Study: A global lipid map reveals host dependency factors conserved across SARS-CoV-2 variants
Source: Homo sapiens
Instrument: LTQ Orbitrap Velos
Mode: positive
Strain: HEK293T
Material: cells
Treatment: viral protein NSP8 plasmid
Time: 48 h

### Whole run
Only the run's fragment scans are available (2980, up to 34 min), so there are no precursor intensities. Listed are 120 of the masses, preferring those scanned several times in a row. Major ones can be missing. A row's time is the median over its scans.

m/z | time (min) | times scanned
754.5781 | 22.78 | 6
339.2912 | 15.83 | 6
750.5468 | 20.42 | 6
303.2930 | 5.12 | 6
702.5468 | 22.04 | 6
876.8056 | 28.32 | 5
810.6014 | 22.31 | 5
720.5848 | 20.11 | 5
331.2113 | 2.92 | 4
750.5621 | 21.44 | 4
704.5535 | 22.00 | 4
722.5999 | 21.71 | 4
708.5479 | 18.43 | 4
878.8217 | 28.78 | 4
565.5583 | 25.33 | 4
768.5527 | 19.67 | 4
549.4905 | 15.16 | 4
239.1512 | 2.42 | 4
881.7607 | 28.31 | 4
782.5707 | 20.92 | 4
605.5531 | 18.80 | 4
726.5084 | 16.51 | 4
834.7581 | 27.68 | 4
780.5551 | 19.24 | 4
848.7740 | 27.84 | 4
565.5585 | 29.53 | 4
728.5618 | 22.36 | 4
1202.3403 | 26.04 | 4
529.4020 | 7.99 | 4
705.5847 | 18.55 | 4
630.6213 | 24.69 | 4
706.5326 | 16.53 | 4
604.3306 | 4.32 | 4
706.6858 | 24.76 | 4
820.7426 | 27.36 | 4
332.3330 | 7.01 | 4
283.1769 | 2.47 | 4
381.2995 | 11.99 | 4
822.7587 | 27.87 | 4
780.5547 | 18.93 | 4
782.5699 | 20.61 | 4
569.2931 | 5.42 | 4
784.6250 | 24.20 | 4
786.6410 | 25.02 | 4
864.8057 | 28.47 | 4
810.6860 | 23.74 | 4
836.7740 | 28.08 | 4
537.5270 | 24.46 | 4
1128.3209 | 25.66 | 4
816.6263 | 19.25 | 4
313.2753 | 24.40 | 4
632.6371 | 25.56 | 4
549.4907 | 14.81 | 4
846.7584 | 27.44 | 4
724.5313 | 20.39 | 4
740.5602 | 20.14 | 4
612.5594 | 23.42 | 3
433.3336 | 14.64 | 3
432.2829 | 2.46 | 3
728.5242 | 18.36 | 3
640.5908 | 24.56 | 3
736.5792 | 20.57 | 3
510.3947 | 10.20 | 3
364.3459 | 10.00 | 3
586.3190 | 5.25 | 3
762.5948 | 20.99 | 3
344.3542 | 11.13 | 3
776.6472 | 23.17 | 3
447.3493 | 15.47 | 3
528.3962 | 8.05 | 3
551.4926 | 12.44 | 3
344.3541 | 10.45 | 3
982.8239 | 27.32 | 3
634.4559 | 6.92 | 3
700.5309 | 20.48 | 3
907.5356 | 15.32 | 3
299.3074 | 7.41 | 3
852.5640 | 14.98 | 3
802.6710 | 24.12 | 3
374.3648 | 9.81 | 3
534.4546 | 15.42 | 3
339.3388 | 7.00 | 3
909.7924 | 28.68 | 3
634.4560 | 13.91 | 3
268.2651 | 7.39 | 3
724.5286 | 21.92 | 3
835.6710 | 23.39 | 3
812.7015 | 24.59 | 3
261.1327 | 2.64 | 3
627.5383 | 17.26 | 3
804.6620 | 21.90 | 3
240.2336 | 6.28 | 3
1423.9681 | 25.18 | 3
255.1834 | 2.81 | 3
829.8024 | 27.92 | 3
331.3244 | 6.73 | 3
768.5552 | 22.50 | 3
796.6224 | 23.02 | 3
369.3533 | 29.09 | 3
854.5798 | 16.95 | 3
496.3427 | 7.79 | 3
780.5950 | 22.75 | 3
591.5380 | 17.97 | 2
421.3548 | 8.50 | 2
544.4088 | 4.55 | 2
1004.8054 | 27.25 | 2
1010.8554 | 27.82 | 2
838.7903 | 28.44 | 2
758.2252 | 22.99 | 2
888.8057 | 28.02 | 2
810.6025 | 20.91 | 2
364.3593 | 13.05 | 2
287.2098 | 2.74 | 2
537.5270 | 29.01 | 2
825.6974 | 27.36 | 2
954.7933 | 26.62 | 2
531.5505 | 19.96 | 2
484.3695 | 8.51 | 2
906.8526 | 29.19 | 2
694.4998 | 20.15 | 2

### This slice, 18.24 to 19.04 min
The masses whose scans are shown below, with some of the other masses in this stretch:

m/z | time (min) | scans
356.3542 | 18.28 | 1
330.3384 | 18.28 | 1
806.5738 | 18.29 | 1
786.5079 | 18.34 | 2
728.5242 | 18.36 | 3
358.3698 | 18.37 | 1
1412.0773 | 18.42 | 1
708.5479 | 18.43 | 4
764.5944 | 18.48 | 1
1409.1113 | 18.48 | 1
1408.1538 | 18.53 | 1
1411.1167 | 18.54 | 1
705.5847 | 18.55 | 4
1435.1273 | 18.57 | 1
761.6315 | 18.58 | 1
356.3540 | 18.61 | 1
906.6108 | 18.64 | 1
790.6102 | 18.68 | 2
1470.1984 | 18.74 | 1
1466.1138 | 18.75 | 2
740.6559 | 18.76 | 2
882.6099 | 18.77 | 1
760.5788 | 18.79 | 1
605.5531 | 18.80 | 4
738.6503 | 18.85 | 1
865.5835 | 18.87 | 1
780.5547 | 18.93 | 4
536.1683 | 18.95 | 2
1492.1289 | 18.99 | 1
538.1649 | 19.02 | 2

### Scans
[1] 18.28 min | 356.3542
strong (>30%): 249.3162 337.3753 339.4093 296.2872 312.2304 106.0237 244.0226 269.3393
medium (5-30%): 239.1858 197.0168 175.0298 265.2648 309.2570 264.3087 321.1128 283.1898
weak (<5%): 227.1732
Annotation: The ion is C22H46NO2+.

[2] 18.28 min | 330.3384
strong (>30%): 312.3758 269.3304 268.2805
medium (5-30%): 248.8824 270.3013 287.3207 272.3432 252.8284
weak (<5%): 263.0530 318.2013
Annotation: Tentative composition C20H44NO2+. Some main peaks are unassigned, so the spectrum may be mixed.

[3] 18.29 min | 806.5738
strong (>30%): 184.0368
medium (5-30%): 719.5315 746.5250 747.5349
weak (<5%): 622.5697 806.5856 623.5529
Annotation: A weak lead: PC 38:6, C46H80NO8P, [M+H]+. This scan alone may not settle the call.
Assigned peaks:
747.5349 C44H76O7P+ (loss of C2H5NO)
719.5315 C42H74NO6P+•
184.0368 C8H8O5+•

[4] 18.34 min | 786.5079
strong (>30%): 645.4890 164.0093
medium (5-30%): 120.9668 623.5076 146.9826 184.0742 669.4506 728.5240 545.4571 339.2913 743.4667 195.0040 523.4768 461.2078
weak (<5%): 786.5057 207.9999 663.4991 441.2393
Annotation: Tentative composition C43H74NNaO8P+. Likely class: Glycerophospholipids.
Assigned peaks:
786.5057 C43H74NNaO8P+ precursor
743.4667 C41H69NaO8P+ (loss of C2H5N)
645.4890 C41H66NaO4+
623.5076 C41H67O4+
545.4571 C33H62NaO4+
523.4768 C33H63O4+
461.2078 C23H35NaO6P+
339.2913 C21H39O3+
207.9999 C3H8NNaO6P+
195.0040 C3H9NaO6P+
164.0093 C2H8NNaO4P+
146.9826 C2H5NaO4P+

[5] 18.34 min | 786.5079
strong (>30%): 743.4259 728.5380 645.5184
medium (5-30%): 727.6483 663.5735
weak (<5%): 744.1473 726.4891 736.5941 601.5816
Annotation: Tentative composition C43H74NNaO8P+. This scan alone may not settle the call. Some main peaks are unassigned, so the spectrum may be mixed.

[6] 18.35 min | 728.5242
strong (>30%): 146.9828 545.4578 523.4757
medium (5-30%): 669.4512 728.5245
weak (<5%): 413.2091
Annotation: C38H76NNaO8P+; most likely C38H76NO8P as [M+Na]+. No structure assigned.
Assigned peaks:
728.5245 C38H76NNaO8P+ precursor
669.4512 C35H67NaO8P+ (loss of C3H9N)
523.4757 C33H63O4+
146.9828 C2H5NaO4P+

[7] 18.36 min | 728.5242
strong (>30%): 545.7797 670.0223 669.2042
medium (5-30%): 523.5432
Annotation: The ion is C38H76NNaO8P+. This scan alone may not settle the call. Some main peaks are unassigned, so the spectrum may be mixed.

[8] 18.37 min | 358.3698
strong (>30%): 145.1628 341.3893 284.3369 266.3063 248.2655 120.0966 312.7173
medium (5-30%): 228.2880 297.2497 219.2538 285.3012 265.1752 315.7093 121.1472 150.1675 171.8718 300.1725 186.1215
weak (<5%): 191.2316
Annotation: Tentative composition C22H48NO2+.

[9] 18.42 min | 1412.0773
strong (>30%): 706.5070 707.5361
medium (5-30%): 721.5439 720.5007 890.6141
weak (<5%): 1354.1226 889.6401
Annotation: Tentative composition C76H153N2O16P2+. This ion alone may not settle the call. Some main peaks are unassigned, so the spectrum may be mixed.

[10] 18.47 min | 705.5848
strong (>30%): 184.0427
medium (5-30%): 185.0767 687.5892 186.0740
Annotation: Tentative composition C47H77O4+. This scan alone may not settle the call. Some main peaks are unassigned, so the spectrum may be mixed.

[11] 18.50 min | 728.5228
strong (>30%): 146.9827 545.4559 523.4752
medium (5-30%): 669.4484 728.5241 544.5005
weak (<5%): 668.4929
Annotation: C38H76NNaO8P+; most likely C38H76NO8P as [M+Na]+. No structure assigned. Likely class: Glycerophospholipids.
Assigned peaks:
728.5241 C38H76NNaO8P+ precursor
669.4484 C35H67NaO8P+ (loss of C3H9N)
545.4559 C33H62NaO4+
523.4752 C33H63O4+
146.9827 C2H5NaO4P+

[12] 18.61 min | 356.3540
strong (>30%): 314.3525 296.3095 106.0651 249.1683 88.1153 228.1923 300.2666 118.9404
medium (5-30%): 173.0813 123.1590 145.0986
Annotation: The ion is C22H46NO2+.

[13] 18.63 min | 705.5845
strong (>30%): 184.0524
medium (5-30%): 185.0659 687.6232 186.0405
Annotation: Tentative composition C47H77O4+.
Assigned peaks:
184.0524 C12H8O2+•

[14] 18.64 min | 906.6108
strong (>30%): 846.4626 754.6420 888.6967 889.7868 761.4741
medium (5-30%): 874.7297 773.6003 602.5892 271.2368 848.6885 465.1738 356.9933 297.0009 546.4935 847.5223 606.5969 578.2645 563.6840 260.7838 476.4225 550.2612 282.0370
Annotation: Tentative composition C47H89NO13P+. This ion alone may not settle the call. Some main peaks are unassigned, so the spectrum may be mixed.

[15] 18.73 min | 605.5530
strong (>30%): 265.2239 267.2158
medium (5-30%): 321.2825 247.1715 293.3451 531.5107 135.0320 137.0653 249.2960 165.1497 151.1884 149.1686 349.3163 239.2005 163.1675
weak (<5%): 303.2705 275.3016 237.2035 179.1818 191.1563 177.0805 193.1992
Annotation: The ion is C39H73O4+. This scan alone may not settle the call. Some main peaks are unassigned, so the spectrum may be mixed.

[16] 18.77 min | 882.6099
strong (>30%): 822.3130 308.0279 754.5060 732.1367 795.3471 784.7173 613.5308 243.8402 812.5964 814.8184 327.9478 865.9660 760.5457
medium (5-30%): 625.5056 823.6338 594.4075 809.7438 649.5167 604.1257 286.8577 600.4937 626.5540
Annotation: Tentative composition C45H89NO13P+. This ion alone may not settle the call.

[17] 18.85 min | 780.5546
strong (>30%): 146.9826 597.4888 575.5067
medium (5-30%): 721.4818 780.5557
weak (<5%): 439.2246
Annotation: C42H80NNaO8P+; most likely C42H80NO8P as [M+Na]+. No structure assigned. Likely class: Glycerophospholipids.
Assigned peaks:
780.5557 C42H80NNaO8P+ precursor
721.4818 C39H71NaO8P+ (loss of C3H9N)
575.5067 C37H67O4+
439.2246 C21H37NaO6P+
146.9826 C2H5NaO4P+

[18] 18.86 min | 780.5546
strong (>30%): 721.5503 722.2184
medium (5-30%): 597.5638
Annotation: The ion is C42H80NNaO8P+. This scan alone may not settle the call.

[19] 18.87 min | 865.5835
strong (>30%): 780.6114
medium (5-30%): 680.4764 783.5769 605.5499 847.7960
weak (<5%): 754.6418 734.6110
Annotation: Tentative composition C45H86O13P+. This ion alone may not settle the call. Some main peaks are unassigned, so the spectrum may be mixed.

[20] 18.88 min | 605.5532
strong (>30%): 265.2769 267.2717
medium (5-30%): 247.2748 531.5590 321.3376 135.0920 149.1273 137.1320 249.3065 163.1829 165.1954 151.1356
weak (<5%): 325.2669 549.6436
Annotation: Tentative composition C39H73O4+. This scan alone may not settle the call. Some main peaks are unassigned, so the spectrum may be mixed.

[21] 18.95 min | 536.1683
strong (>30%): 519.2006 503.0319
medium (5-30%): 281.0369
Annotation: Reads as siloxane background ion. This scan alone may not settle the call.

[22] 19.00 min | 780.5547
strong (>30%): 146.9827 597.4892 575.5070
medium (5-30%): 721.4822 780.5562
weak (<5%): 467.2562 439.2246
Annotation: C42H80NNaO8P+; most likely C42H80NO8P as [M+Na]+. No structure assigned. Likely class: Glycerophospholipids.
Assigned peaks:
780.5562 C42H80NNaO8P+ precursor
721.4822 C39H71NaO8P+ (loss of C3H9N)
575.5070 C37H67O4+
146.9827 C2H5NaO4P+

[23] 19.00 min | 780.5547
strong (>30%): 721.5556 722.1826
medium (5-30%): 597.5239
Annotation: C42H80NNaO8P+; most likely C42H80NO8P as [M+Na]+. No structure assigned. This scan alone may not settle the call.
Assigned peaks:
721.5556 C41H79NaO6P+ (loss of CHNO2)
597.5239 C38H70NaO3+

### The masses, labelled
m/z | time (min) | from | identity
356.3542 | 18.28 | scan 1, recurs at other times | probably C22H46NO2+ (perhaps background, or a peak's tail)
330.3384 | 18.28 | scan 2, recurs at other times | tentatively C20H44NO2+ (the spectrum may be mixed) (perhaps background, or a peak's tail)
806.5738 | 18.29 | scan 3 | tentatively PC 38:6, C46H80NO8P [M+H]+
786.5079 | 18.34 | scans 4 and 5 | tentatively C43H74NNaO8P+
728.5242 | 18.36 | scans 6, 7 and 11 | probably C38H76NO8P [M+Na]+
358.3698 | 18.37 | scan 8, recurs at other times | tentatively C22H48NO2+ (perhaps background, or a peak's tail)
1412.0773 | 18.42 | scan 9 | tentatively C76H153N2O16P2+ (the spectrum may be mixed)
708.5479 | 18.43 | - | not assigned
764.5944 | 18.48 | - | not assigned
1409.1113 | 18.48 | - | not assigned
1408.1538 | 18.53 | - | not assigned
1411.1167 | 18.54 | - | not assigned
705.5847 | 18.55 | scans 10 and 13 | tentatively C47H77O4+ (the spectrum may be mixed)
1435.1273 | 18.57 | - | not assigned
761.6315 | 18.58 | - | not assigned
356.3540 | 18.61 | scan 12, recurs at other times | probably C22H46NO2+ (perhaps background, or a peak's tail)
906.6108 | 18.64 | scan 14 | tentatively C47H89NO13P+ (the spectrum may be mixed)
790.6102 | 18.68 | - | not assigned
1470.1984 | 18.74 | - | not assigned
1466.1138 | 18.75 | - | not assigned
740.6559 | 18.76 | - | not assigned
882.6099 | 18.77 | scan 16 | tentatively C45H89NO13P+
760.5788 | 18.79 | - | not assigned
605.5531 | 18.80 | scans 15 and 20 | probably C39H73O4+ (the spectrum may be mixed)
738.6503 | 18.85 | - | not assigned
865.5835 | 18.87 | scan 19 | tentatively C45H86O13P+ (the spectrum may be mixed)
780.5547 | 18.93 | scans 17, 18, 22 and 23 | probably C42H80NO8P [M+Na]+
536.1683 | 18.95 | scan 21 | probably a siloxane background ion
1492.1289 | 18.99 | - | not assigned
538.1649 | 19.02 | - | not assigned